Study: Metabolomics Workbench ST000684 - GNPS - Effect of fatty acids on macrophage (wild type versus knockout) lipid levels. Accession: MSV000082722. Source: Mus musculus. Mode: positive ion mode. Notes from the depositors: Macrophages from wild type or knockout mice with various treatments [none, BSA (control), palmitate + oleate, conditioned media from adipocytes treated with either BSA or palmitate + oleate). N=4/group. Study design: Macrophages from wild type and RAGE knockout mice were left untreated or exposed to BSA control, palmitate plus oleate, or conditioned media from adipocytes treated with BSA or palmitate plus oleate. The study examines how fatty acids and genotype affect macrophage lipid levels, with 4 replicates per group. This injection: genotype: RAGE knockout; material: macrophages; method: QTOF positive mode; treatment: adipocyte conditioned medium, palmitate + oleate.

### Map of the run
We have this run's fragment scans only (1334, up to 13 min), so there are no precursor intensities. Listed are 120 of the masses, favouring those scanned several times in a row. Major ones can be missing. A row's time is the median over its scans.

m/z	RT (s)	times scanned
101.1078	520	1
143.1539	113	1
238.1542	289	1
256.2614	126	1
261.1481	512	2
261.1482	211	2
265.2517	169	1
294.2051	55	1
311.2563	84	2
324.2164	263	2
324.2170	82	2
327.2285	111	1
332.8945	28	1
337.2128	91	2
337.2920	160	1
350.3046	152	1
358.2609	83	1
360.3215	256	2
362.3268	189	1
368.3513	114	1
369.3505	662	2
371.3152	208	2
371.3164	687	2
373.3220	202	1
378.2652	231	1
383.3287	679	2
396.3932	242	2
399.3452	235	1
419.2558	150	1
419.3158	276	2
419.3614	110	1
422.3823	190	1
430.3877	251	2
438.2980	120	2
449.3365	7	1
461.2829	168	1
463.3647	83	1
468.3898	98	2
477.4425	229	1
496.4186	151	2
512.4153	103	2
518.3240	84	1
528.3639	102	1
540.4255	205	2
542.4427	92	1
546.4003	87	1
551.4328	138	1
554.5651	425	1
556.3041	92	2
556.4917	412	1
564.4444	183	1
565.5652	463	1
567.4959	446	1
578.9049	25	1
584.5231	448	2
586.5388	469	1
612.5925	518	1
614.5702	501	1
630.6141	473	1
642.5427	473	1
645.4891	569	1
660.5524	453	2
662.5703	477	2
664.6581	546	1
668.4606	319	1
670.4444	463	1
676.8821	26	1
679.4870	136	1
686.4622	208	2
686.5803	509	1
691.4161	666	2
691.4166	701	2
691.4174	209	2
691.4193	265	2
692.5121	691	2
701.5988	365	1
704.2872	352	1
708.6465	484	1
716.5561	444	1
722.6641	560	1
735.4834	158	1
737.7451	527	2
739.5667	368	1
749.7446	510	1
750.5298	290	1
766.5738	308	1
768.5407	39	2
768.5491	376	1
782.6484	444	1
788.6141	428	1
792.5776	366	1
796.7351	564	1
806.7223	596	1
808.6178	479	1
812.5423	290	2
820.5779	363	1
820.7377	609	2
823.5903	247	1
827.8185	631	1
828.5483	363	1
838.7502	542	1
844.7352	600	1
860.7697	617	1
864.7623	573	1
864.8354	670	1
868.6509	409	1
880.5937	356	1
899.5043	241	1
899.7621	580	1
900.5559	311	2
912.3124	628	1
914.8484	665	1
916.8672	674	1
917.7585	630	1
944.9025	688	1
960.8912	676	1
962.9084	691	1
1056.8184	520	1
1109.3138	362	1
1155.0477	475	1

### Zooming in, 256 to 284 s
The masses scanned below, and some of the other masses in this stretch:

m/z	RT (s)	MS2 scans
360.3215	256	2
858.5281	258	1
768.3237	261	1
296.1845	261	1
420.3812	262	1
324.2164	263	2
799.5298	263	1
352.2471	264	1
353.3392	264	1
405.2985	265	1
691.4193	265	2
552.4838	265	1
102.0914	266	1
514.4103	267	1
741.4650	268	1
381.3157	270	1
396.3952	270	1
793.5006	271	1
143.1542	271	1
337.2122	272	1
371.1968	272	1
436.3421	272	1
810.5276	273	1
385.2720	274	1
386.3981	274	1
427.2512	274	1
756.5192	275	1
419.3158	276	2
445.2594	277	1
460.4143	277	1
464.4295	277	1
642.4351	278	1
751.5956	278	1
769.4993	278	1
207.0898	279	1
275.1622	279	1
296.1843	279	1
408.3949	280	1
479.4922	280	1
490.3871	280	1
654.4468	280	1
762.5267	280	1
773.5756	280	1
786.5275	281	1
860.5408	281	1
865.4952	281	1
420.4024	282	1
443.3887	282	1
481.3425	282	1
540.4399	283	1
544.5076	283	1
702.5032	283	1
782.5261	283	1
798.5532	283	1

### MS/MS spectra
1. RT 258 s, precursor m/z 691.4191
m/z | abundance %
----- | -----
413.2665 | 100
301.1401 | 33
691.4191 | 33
Best ion formula, uncertain: C40H60NaO8+. This scan alone may not settle the call. (p = 0.88).
Peak assignments: 691.4191 C40H60NaO8+ (precursor); 301.1401 C16H22NaO4+

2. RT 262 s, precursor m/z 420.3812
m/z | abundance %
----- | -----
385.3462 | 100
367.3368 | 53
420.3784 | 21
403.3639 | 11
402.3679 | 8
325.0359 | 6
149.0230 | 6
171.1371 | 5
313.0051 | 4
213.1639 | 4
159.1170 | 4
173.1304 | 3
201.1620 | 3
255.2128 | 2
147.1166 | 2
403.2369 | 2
[M+NH4]+ of C27H46O2; a weak lead is CC(C)CCCC(C)C1CCC2C3CC4OC45CC(O)CCC5(C)C3CCC12C or something close to it. (p = 0.62).
Peak assignments: 420.3784 C27H50NO2+ (precursor); 385.3462 C27H45O+ loss of H2O + NH3; 367.3368 C27H43+ loss of 2 H2O + NH3; 171.1371 C10H19O2+

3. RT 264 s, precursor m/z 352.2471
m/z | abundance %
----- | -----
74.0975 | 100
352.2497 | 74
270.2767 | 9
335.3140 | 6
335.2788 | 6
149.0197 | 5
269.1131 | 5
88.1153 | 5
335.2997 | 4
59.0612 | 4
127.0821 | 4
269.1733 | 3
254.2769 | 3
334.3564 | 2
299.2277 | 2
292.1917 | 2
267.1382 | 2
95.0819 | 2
Best ion formula, uncertain: C20H34NO4+. This scan alone may not settle the call.

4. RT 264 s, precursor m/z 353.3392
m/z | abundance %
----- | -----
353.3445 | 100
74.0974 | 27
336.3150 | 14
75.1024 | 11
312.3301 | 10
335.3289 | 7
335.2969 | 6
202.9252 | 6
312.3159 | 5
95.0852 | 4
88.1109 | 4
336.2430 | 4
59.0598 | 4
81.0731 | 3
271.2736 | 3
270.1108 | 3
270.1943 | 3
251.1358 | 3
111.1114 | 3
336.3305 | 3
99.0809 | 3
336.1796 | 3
Precursor loses H2O to 335.3289. Small ions: 99.0809 C6H11O+, 95.0852 C7H11+, 88.1109 C5H14N+, 74.0974 C4H12N+, 59.0598 C2H7N2+. No formula scored well. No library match.

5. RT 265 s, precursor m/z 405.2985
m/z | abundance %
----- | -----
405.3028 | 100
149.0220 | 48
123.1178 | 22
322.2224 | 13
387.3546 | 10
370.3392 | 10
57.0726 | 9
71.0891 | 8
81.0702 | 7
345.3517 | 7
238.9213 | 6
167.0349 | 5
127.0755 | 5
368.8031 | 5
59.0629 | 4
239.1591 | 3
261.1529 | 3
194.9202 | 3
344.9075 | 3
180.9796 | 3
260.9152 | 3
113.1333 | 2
C25H41O4+; most likely C25H40O4 as [M+H]+. No structure assigned.

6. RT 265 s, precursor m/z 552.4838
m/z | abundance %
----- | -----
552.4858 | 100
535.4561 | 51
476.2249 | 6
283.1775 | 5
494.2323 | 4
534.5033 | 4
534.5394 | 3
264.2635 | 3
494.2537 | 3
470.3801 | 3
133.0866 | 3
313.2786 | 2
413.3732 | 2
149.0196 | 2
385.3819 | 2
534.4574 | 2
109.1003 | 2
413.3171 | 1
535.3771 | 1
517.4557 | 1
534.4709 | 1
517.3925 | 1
C30H66NO7+; most likely C30H62O7 as [M+NH4]+. No structure assigned. This scan alone may not settle the call. (p = 0.84).
Peak assignments: 552.4858 C30H66NO7+ (precursor); 535.4561 C30H63O7+ loss of NH3
Chance of each structure for C30H62O7 [M+NH4]+: 0.44 CCCCCCCCCCCCCCCCCCOCCOCCOCCOCCOCCOCCO; 0.56 other

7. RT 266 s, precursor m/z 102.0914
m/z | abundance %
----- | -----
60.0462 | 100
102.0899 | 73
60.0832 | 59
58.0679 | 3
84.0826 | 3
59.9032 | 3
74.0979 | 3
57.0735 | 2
Best ion formula, uncertain: C5H12NO+.

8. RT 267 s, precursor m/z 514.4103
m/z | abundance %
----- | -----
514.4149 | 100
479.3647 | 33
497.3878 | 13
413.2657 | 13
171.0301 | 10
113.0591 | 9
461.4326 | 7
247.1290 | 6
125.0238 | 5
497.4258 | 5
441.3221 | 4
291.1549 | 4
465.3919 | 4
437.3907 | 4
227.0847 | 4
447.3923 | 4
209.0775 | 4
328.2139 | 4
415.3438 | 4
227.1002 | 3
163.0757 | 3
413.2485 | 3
Small ions: 125.0238 C6H5O3+. No formula scored well. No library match.

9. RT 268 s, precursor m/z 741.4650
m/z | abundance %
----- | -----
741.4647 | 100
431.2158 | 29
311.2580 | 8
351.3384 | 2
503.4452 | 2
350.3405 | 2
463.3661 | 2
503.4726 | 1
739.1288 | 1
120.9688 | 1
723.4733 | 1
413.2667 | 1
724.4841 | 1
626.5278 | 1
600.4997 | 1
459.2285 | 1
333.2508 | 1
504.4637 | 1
C38H71NaO10P+; most likely C38H71O10P as [M+Na]+. No structure assigned. (p = 0.83).
Peak assignments: 741.4647 C38H71NaO10P+ (precursor); 311.2580 C19H35O3+

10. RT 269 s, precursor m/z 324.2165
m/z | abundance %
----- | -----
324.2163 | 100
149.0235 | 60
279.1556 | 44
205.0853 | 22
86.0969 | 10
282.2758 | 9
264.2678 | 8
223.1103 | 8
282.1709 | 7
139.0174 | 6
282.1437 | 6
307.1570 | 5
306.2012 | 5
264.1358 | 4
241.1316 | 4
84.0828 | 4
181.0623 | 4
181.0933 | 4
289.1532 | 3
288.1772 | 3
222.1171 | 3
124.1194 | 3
Best ion formula, uncertain: C18H30NO4+. This spectrum alone may not be enough to confirm it.

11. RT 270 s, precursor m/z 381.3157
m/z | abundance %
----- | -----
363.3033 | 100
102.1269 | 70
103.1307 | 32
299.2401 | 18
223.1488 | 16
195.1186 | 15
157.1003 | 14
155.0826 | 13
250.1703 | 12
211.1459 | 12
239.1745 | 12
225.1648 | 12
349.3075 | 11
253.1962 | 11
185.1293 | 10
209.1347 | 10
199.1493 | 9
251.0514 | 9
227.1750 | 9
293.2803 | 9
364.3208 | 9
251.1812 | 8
Small ions: 157.1003 C12H13+, 102.1269 C6H16N+. No formula scored well. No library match.

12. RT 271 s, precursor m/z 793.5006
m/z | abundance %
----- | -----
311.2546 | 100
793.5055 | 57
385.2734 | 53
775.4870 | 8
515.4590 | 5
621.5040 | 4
Composition C44H74O10P+; not identified further.

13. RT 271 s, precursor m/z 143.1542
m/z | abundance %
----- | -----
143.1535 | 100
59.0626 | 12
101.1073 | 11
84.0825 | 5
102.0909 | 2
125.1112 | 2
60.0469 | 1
C8H19N2+; most likely C8H18N2 as [M+H]+. No structure assigned.

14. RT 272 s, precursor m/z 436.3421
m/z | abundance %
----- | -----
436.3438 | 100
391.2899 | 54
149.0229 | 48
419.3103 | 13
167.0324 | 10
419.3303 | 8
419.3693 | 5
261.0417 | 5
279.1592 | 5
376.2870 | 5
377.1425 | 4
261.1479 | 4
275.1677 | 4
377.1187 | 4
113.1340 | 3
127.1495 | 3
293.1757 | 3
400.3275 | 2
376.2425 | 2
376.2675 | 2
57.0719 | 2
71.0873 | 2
Best ion formula, uncertain: C26H46NO4+. This scan alone may not settle the call.

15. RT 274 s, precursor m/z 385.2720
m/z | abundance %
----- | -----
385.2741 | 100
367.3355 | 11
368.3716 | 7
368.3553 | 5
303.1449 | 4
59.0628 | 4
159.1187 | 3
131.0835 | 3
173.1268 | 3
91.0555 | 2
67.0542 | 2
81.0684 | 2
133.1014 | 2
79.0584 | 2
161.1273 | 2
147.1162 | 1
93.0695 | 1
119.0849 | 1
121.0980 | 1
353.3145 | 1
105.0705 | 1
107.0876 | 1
Best ion formula, uncertain: C25H37O3+. This spectrum alone may not be enough to confirm it.

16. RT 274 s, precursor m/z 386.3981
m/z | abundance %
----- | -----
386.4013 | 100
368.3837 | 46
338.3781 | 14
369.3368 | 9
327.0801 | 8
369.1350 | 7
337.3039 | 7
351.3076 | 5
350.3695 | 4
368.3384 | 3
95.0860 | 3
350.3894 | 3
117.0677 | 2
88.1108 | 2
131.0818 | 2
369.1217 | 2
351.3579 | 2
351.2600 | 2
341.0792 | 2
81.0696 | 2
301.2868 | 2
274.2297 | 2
Composition C24H52NO2+; not identified further.

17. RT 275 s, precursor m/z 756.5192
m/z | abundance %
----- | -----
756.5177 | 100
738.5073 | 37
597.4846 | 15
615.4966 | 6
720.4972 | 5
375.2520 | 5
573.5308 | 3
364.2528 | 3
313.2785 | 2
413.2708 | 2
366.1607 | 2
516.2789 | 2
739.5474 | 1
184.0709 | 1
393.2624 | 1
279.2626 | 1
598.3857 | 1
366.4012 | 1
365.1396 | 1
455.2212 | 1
Tentatively the lipid PE 36:4;O (C41H74NO9P, [M+H]+). (p = 0.59).
Peak assignments: 756.5177 C41H75NO9P+ (precursor); 738.5073 C41H73NO8P+ loss of H2O; 720.4972 C41H71NO7P+ loss of 2 H2O; 615.4966 C39H67O5+; 375.2520 C23H35O4+

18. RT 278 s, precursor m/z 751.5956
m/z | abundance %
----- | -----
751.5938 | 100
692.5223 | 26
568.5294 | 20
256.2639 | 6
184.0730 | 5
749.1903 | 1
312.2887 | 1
Tentatively the lipid SM 35:0;O4 (C40H83N2O8P, [M+H]+). (p = 0.57).
Peak assignments: 751.5938 C40H84N2O8P+ (precursor); 692.5223 C37H75NO8P+ loss of C3H9N; 568.5294 C35H70NO4+; 256.2639 C16H34NO+; 184.0730 C5H15NO4P+

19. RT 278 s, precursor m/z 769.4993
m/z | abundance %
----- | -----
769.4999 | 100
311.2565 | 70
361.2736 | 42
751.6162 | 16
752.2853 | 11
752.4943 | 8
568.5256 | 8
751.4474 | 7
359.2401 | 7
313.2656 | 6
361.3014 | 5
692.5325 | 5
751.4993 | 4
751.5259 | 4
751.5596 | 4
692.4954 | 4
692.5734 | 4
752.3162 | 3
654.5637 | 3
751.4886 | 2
C42H74O10P+; most likely C42H73O10P as [M+H]+. No structure assigned. (p = 0.92).
Peak assignments: 769.4999 C42H74O10P+ (precursor); 752.4943 C42H73O9P+•; 361.2736 C23H37O3+; 359.2401 C19H35O6+; 311.2565 C19H35O3+

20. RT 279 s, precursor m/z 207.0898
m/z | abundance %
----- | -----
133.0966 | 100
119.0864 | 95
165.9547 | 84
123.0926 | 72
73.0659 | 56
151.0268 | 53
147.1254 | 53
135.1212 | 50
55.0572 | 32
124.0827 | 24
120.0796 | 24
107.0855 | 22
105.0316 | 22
Precursor loses C4H8 to 151.0268. Small ions: 133.0966 C5H13N2O2+. No formula scored well. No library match.

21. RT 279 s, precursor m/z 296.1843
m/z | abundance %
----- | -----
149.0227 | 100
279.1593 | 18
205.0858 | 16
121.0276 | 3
[M+NH4]+ of C16H22O4; probably Dibutyl phthalate, CCCCOC(=O)c1ccccc1C(=O)OCCCC or a near isomer. (p = 0.90).
Peak assignments: 279.1593 C16H23O4+ loss of NH3; 149.0227 C8H5O3+
Chance of each structure for C16H22O4 [M+NH4]+: 0.45 Dibutyl phthalate, CCCCOC(=O)c1ccccc1C(=O)OCCCC; 0.03 Diisobutyl phthalate, CC(C)COC(=O)c1ccccc1C(=O)OCC(C)C; 0.52 other

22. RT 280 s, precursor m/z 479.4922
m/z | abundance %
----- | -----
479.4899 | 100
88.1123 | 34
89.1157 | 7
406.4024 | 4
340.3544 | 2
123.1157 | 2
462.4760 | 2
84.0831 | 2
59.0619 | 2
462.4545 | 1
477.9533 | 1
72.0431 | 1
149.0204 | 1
C31H63N2O+; most likely C31H62N2O as [M+H]+. No structure assigned. (p = 0.94).
Peak assignments: 479.4899 C31H63N2O+ (precursor); 406.4024 C27H52NO+ loss of C4H11N; 340.3544 C22H46NO+; 123.1157 C9H15+; 88.1123 C5H14N+
Chance of each structure for C31H62N2O [M+H]+: 0.22 CCCCCCCCCCCCCCCCCCCCCC(=O)NC1CC(C)(C)NC(C)(C)C1 (in silico); 0.78 other

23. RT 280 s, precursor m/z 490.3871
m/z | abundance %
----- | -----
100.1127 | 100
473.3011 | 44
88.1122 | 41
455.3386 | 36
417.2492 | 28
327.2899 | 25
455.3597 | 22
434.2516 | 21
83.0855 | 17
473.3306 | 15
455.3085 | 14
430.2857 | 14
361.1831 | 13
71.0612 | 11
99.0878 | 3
Best ion formula, uncertain: C30H52NO4+. This spectrum alone may not be enough to confirm it.

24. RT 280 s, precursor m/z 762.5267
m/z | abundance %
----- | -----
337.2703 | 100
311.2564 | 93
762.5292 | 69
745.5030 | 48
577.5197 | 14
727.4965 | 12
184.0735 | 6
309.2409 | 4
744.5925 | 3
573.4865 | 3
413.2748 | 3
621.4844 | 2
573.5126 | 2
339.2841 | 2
Composition C40H77NO10P+; not identified further. (p = 0.98).
Peak assignments: 762.5292 C40H77NO10P+ (precursor); 745.5030 C40H74O10P+ loss of NH3; 577.5197 C37H69O4+; 311.2564 C19H35O3+; 309.2409 C19H33O3+; 184.0735 C5H15NO4P+

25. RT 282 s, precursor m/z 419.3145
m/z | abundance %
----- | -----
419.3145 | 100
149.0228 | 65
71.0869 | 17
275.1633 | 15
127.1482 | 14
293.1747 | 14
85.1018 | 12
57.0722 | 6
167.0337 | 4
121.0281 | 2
[M+H]+ of C26H42O4; probably Diisononyl phthalate, CC(C)CCCCCCOC(=O)c1ccccc1C(=O)OCCCCCCC(C)C or a near isomer. (p = 0.76).
Peak assignments: 419.3145 C26H43O4+ (precursor); 293.1747 C17H25O4+; 275.1633 C17H23O3+; 167.0337 C8H7O4+; 149.0228 C8H5O3+; 127.1482 C9H19+; 85.1018 C6H13+

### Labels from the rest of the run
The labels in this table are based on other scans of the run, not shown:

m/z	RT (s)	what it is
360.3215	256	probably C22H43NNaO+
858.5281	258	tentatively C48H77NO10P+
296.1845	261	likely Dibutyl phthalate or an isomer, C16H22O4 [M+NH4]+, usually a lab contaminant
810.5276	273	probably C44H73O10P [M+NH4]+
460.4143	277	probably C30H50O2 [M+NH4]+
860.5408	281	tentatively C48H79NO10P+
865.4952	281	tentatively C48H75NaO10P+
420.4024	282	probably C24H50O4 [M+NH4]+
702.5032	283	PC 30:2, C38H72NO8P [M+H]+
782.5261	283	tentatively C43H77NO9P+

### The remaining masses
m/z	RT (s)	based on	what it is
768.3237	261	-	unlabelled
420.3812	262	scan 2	tentatively CC(C)CCCC(C)C1CCC2C3CC4OC45CC(O)CCC5(C)C3CCC12C or an isomer, C27H46O2 [M+NH4]+
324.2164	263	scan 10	tentatively C18H30NO4+
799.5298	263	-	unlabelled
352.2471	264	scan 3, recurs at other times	tentatively C20H34NO4+ (perhaps background, or a peak's tail)
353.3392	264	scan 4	unlabelled
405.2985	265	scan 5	probably C25H40O4 [M+H]+
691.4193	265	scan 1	tentatively C40H60NaO8+
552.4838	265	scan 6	probably C30H62O7 [M+NH4]+
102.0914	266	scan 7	tentatively C5H12NO+
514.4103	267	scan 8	unlabelled
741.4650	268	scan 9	probably C38H71O10P [M+Na]+
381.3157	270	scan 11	unlabelled
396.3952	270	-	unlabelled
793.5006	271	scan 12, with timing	probably [M+H]+ of the molecule that gives 810.5276 (C44H73O10P)
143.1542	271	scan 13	probably C8H18N2 [M+H]+
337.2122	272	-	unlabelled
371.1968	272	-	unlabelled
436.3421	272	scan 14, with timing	probably [M+NH4]+ of the molecule that gives 419.3158 (likely Diisononyl phthalate or an isomer), usually a lab contaminant
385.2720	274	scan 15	tentatively C25H37O3+
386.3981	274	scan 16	probably C24H52NO2+
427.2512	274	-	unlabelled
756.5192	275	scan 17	tentatively PE 36:4;O, C41H74NO9P [M+H]+
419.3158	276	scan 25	likely Diisononyl phthalate or an isomer, C26H42O4 [M+H]+, usually a lab contaminant
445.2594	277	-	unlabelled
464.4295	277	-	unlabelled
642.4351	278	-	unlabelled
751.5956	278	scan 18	tentatively SM 35:0;O4, C40H83N2O8P [M+H]+
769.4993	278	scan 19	probably C42H73O10P [M+H]+
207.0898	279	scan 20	unlabelled
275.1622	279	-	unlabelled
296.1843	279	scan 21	likely Dibutyl phthalate or an isomer, C16H22O4 [M+NH4]+, usually a lab contaminant
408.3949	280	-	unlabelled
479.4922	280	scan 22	probably C31H62N2O [M+H]+
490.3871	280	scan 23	tentatively C30H52NO4+
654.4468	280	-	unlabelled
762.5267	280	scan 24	C40H77NO10P+
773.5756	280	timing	probably [M+Na]+ of the molecule that gives 751.5956 (tentatively SM 35:0;O4)
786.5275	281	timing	probably [M+NH4]+ of the molecule that gives 769.4993 (C42H73O10P)
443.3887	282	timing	probably [M+H]+ of the molecule that gives 460.4143 (C30H50O2)
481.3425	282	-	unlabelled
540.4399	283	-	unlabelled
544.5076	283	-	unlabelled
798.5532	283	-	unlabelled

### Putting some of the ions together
- At 273 s, 2 masses probably come from one molecule, C44H73O10P: 810.5276 [M+NH4]+ and 793.5006 [M+H]+.
- At 276 s, 2 masses probably come from one molecule, likely Diisononyl phthalate or an isomer (C26H42O4), usually a lab contaminant: 419.3158 [M+H]+ and 436.3421 [M+NH4]+.
- At 277 s, 2 masses probably come from one molecule, C30H50O2: 460.4143 [M+NH4]+ and 443.3887 [M+H]+.
- At 278 s, 2 masses probably come from one molecule, tentatively SM 35:0;O4 (C40H83N2O8P): 751.5956 [M+H]+ and 773.5756 [M+Na]+.
- At 278 s, 2 masses probably come from one molecule, C42H73O10P: 769.4993 [M+H]+ and 786.5275 [M+NH4]+.